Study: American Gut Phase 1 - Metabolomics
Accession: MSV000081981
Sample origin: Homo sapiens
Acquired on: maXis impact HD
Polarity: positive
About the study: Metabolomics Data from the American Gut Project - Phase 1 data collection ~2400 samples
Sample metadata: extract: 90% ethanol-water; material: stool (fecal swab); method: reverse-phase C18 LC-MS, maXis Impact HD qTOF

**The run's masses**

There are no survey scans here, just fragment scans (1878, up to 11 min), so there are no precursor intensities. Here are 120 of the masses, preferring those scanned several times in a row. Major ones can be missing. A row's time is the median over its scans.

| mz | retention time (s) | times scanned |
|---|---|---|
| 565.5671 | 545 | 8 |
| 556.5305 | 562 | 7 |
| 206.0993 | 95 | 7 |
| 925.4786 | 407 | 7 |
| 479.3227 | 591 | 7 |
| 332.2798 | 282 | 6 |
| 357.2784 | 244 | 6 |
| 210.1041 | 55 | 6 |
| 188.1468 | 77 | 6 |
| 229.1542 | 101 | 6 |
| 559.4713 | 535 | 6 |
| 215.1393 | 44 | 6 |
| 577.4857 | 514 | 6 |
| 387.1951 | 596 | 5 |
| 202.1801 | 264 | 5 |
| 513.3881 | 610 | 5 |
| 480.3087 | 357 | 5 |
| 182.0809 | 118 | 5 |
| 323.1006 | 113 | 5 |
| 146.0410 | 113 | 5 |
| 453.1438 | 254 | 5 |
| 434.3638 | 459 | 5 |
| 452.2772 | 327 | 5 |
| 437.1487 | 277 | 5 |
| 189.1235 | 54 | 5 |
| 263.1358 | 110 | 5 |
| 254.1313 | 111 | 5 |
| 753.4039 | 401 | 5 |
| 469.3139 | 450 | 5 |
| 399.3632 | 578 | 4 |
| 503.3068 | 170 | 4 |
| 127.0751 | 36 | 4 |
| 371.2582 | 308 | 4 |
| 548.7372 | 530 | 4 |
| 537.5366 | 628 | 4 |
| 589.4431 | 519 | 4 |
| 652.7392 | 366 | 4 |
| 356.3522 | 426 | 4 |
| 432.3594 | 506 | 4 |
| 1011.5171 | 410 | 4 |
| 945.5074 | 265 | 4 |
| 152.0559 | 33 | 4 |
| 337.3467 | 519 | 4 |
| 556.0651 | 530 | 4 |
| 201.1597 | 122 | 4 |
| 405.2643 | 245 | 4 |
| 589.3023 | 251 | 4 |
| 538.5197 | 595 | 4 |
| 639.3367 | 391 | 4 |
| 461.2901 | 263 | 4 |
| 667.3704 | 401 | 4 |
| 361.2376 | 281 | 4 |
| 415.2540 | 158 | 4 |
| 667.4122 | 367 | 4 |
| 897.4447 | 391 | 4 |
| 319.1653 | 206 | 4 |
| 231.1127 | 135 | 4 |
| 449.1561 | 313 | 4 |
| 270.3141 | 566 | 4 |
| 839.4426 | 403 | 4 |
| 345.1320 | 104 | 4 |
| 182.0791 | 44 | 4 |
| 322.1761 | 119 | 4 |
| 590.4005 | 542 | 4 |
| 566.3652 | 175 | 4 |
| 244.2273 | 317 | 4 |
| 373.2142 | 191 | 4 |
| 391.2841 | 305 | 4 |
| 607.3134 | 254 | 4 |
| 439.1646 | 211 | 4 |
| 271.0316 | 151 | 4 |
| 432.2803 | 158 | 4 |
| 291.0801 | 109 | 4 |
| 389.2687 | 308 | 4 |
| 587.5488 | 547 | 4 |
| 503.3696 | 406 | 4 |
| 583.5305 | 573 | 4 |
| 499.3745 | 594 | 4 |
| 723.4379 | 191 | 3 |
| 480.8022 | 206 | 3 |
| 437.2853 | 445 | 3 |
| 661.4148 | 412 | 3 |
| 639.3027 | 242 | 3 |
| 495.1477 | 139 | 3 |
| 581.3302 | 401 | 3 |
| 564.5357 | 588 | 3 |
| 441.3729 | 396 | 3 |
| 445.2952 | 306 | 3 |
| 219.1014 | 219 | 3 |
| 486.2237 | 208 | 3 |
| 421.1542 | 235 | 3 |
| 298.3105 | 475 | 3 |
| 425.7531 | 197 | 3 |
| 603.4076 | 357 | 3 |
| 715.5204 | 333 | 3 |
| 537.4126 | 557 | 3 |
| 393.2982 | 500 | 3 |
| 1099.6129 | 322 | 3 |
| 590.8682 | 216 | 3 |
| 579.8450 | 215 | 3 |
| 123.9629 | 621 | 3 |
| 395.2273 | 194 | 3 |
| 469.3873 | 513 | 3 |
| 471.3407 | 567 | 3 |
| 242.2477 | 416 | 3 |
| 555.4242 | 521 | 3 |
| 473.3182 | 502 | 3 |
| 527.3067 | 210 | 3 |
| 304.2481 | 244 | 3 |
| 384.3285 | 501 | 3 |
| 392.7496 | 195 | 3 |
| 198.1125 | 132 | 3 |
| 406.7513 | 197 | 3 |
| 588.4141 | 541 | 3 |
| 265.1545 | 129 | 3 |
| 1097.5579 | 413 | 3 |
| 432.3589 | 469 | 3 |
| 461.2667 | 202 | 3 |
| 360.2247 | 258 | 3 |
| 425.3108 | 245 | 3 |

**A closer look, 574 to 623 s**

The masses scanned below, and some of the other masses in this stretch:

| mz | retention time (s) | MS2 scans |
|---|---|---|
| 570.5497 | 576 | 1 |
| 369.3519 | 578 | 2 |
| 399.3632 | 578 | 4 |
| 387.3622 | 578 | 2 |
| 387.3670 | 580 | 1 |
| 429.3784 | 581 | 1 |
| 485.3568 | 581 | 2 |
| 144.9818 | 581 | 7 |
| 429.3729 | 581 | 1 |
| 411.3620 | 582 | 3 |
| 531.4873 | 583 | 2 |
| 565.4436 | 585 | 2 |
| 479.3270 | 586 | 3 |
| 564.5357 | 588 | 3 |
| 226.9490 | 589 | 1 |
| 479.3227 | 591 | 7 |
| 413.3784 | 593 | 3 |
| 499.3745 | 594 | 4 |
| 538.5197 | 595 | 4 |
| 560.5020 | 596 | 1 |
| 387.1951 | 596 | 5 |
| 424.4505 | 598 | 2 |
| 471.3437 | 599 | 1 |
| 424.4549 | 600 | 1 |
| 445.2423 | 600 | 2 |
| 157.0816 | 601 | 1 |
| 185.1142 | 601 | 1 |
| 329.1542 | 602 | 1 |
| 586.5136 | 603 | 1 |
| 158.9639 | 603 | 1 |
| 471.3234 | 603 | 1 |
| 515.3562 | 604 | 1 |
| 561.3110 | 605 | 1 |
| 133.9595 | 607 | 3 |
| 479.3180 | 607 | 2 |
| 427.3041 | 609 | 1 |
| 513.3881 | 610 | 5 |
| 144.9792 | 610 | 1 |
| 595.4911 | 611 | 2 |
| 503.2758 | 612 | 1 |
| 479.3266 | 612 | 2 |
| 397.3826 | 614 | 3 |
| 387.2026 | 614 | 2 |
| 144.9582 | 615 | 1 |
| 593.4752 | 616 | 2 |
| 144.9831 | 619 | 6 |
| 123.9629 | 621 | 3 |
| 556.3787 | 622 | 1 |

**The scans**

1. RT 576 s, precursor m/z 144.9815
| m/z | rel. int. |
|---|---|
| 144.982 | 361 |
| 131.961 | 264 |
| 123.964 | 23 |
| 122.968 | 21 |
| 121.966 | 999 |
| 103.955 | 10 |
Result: Reads as inorganic or metal-containing ion. Confidence 0.80.

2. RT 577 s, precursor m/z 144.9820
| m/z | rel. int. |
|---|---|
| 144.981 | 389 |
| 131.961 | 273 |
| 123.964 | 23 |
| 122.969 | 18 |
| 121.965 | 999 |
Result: Reads as inorganic or metal-containing ion. Confidence 0.80.

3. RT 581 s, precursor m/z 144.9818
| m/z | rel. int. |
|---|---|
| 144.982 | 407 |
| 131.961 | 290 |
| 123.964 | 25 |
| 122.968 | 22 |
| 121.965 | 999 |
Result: Reads as inorganic or metal-containing ion. Confidence 0.80.

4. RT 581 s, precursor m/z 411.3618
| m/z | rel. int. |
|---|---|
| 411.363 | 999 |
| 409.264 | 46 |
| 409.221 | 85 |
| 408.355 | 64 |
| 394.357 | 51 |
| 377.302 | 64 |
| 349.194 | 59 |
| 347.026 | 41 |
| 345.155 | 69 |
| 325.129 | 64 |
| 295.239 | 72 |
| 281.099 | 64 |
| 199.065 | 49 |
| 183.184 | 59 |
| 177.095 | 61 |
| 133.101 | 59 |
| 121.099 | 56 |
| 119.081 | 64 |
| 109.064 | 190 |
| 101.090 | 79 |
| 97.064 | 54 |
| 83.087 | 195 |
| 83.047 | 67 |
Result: Tentative composition C29H47O+. This scan alone may not settle the call.

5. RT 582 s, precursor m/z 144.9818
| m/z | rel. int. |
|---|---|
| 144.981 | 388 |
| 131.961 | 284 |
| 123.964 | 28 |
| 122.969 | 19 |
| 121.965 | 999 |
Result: Reads as inorganic or metal-containing ion. Confidence 0.80.

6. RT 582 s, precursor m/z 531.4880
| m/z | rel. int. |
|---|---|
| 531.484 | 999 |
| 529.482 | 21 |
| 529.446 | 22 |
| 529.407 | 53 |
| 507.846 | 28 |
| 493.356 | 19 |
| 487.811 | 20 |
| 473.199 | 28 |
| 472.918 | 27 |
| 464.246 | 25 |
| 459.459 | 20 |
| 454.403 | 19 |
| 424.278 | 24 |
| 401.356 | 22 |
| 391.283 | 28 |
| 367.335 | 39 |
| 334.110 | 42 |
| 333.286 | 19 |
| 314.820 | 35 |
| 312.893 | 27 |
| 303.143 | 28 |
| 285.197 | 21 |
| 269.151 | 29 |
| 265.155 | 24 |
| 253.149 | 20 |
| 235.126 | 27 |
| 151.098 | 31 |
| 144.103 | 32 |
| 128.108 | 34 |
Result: Tentative composition C32H64N2NaO2+. Another ion of the same compound would help confirm this.

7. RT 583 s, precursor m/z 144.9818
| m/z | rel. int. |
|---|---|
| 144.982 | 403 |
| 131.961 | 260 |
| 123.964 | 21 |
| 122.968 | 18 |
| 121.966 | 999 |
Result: Reads as inorganic or metal-containing ion. Confidence 0.80.

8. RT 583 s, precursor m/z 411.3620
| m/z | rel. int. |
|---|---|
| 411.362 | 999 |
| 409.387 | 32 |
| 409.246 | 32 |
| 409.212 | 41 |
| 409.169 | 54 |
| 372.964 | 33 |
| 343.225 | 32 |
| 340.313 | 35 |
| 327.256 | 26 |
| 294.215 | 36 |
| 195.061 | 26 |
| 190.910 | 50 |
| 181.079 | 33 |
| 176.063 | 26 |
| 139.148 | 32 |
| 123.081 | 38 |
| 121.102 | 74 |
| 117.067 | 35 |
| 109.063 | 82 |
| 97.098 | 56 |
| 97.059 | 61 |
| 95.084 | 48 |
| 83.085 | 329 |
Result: Ion formula C29H47O+; adduct and structure open. This scan alone may not settle the call.

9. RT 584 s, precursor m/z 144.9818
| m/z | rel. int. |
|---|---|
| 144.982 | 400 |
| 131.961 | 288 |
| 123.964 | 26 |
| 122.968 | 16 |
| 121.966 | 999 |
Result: Reads as inorganic or metal-containing ion. Confidence 0.80.

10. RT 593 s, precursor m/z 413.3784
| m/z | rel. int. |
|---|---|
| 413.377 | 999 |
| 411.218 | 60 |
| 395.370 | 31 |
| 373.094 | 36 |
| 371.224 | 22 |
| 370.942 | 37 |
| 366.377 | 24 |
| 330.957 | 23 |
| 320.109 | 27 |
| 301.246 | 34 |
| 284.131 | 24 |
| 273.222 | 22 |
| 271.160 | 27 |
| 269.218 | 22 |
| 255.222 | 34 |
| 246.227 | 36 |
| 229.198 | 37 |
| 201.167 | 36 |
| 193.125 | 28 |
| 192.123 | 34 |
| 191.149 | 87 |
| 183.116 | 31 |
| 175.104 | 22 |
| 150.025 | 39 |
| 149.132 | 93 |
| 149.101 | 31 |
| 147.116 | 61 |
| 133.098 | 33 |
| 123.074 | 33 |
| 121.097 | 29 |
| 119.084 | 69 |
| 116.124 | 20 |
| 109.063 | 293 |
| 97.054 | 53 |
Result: Tentative composition C29H49O+.

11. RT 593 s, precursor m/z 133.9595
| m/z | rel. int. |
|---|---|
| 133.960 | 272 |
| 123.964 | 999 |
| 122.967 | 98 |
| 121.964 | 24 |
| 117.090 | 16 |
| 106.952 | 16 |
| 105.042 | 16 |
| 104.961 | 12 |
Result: Reads as inorganic or metal-containing ion. This scan alone may not settle the call. Confidence 0.78.

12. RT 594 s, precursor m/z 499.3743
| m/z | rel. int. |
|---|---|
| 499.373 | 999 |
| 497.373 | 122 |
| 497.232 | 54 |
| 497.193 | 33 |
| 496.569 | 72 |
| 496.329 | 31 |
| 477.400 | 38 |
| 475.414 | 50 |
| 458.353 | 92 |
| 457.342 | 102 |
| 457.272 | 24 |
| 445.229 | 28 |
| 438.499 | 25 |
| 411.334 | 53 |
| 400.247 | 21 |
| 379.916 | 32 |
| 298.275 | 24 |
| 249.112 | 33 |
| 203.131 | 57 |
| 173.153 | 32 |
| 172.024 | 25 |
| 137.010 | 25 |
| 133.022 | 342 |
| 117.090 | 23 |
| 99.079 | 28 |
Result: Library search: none. Formula: undetermined. Small ions: 173.153 C10H21O2+, 172.024 C6H6NO5+.

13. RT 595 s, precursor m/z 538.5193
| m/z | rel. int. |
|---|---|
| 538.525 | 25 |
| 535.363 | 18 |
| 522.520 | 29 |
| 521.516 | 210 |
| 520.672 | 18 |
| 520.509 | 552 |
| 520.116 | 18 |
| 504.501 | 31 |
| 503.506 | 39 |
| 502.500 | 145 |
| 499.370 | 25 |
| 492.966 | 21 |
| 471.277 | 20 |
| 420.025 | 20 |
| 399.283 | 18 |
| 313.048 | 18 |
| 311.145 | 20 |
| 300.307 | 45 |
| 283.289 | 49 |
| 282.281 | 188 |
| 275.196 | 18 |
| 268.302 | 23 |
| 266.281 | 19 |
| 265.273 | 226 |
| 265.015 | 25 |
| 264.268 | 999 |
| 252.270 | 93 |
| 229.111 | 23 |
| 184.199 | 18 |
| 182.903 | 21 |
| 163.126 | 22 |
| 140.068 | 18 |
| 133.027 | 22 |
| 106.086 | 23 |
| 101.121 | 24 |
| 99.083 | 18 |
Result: Likely formula C34H67NO3 ([M+H]+, ion C34H68NO3+). This scan alone may not settle the call. Confidence 0.81.
Peak assignments:
  520.509 = C34H66NO2+ (loss of H2O)
  264.268 = C18H34N+

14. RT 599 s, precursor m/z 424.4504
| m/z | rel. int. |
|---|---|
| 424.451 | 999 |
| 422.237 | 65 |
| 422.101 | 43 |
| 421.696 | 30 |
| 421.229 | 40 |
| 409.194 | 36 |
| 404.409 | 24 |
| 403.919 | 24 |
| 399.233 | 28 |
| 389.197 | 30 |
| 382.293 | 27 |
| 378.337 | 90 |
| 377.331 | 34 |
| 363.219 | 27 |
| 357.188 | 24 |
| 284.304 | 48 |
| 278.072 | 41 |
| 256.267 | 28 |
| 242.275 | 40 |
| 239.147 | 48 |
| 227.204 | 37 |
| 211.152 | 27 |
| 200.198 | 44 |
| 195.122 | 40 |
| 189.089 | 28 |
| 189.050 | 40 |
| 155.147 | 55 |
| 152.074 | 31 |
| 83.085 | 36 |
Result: Tentative composition C28H58NO+. This scan alone may not settle the call.

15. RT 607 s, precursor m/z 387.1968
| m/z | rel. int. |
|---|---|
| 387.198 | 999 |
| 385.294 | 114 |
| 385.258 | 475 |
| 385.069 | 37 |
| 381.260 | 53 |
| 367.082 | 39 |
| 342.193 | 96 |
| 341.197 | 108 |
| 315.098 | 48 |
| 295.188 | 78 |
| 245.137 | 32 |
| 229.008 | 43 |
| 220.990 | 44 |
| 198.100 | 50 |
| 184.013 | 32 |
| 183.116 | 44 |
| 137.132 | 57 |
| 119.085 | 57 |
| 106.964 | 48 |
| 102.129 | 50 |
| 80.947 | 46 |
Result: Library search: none. Formula: undetermined. Small ions: 137.132 C10H17+, 119.085 C9H11+.

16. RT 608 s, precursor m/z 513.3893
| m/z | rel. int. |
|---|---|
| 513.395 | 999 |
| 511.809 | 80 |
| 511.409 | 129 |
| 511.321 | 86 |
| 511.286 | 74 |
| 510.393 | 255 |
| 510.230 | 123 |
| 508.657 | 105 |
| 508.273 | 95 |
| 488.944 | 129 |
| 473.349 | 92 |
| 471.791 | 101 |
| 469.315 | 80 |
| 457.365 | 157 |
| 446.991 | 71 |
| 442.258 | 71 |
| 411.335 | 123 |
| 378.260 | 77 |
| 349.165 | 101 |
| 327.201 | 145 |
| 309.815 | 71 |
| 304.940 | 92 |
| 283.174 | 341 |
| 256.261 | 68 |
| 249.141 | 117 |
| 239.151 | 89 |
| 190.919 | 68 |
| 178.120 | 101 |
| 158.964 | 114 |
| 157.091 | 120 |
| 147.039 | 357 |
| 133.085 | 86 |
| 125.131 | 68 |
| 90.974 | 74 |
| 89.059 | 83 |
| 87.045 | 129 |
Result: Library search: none. Formula: undetermined. Small ions: 133.085 C6H13O3+, 89.059 C4H9O2+.

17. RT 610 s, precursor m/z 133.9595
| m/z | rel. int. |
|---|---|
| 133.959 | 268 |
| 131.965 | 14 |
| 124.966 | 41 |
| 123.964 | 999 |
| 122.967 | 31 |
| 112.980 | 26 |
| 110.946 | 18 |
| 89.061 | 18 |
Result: Reads as inorganic or metal-containing ion. This scan alone may not settle the call. Confidence 0.73.

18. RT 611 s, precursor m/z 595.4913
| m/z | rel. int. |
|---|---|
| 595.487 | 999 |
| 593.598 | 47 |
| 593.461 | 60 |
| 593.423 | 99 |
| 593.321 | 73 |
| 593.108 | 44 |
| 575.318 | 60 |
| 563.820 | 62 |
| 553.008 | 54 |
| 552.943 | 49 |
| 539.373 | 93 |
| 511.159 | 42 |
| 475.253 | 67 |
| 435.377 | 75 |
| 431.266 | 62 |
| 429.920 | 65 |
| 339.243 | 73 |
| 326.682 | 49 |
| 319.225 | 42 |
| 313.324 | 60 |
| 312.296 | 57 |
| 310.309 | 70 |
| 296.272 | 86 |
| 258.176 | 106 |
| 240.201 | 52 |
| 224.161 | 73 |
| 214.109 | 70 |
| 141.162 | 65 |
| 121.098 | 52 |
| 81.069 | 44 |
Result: Tentative composition C36H67O6+. This scan alone may not settle the call.

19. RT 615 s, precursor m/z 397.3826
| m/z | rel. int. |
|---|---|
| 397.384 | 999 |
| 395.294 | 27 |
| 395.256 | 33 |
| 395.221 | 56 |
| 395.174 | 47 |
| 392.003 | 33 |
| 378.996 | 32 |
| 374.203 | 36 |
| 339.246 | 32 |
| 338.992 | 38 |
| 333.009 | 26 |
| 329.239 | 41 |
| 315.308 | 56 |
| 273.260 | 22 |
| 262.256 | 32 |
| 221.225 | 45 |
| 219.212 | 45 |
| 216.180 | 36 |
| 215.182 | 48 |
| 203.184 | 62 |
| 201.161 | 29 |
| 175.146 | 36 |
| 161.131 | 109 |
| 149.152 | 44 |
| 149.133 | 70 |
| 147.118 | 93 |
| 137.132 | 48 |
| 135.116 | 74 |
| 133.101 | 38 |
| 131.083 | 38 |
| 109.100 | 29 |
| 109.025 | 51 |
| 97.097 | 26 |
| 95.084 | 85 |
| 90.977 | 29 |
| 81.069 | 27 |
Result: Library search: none. Formula: undetermined. Small ions: 137.132 C10H17+, 135.116 C10H15+, 133.101 C10H13+, 109.100 C8H13+.

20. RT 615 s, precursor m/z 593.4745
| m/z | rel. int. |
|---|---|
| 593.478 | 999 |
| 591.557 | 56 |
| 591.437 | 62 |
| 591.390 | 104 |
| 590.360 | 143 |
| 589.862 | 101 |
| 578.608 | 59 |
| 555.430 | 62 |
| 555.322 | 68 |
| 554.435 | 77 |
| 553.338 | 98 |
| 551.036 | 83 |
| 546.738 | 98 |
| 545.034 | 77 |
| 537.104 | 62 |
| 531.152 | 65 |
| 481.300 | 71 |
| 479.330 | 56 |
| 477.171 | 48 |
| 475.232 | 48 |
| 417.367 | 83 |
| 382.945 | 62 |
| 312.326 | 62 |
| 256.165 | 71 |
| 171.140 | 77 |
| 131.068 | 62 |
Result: Tentative composition C36H65O6+. This scan alone may not settle the call.

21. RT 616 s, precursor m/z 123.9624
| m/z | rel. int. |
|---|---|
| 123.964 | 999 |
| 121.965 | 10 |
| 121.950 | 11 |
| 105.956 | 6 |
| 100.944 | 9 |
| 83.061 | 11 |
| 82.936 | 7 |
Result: Reads as inorganic or metal-containing ion. Confidence 0.80.

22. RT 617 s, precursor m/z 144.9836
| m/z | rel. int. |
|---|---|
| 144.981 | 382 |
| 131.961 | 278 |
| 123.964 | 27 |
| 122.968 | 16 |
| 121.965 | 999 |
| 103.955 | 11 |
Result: Tentative composition C5H2N2NaS+. This scan alone may not settle the call. Some main peaks are unassigned, so the spectrum may be mixed.

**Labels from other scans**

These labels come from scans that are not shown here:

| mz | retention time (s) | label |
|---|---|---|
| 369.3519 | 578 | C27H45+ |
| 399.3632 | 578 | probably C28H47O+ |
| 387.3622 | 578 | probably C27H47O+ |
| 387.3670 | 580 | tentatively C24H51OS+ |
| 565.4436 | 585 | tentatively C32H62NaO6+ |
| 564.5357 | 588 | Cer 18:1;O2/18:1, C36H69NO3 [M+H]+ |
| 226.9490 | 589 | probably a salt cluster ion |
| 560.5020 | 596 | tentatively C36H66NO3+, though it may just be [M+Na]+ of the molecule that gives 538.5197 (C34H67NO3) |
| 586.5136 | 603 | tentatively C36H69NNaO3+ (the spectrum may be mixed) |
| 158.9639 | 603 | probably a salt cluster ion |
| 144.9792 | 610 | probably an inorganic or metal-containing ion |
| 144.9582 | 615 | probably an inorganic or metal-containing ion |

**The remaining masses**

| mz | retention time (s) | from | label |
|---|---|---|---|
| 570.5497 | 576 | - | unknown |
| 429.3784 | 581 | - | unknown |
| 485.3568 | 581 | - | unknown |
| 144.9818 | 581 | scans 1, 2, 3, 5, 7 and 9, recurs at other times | probably an inorganic or metal-containing ion (perhaps background, or a peak's tail) |
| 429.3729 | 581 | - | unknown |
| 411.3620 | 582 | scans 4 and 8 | tentatively C29H47O+ |
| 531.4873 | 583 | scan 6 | tentatively C32H64N2NaO2+ |
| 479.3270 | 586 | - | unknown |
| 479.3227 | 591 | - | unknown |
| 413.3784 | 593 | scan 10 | tentatively C29H49O+ |
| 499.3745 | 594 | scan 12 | unknown |
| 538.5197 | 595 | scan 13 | probably C34H67NO3 [M+H]+ |
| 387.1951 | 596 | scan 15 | unknown |
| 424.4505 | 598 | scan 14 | tentatively C28H58NO+ |
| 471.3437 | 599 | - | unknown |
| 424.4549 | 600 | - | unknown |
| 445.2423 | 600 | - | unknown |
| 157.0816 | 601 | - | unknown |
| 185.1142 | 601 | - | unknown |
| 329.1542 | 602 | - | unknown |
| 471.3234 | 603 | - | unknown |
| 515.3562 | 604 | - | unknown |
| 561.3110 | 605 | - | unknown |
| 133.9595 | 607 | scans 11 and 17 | probably an inorganic or metal-containing ion |
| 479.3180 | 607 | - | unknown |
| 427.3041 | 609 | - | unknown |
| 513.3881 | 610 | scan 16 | unknown |
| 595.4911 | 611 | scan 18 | tentatively C36H67O6+ |
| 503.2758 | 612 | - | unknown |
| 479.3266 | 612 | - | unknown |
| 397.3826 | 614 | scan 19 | unknown |
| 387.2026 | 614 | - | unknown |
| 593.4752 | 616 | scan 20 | tentatively C36H65O6+ |
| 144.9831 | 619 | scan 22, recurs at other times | tentatively C5H2N2NaS+ (the spectrum may be mixed) (perhaps background, or a peak's tail) |
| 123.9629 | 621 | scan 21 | probably an inorganic or metal-containing ion |
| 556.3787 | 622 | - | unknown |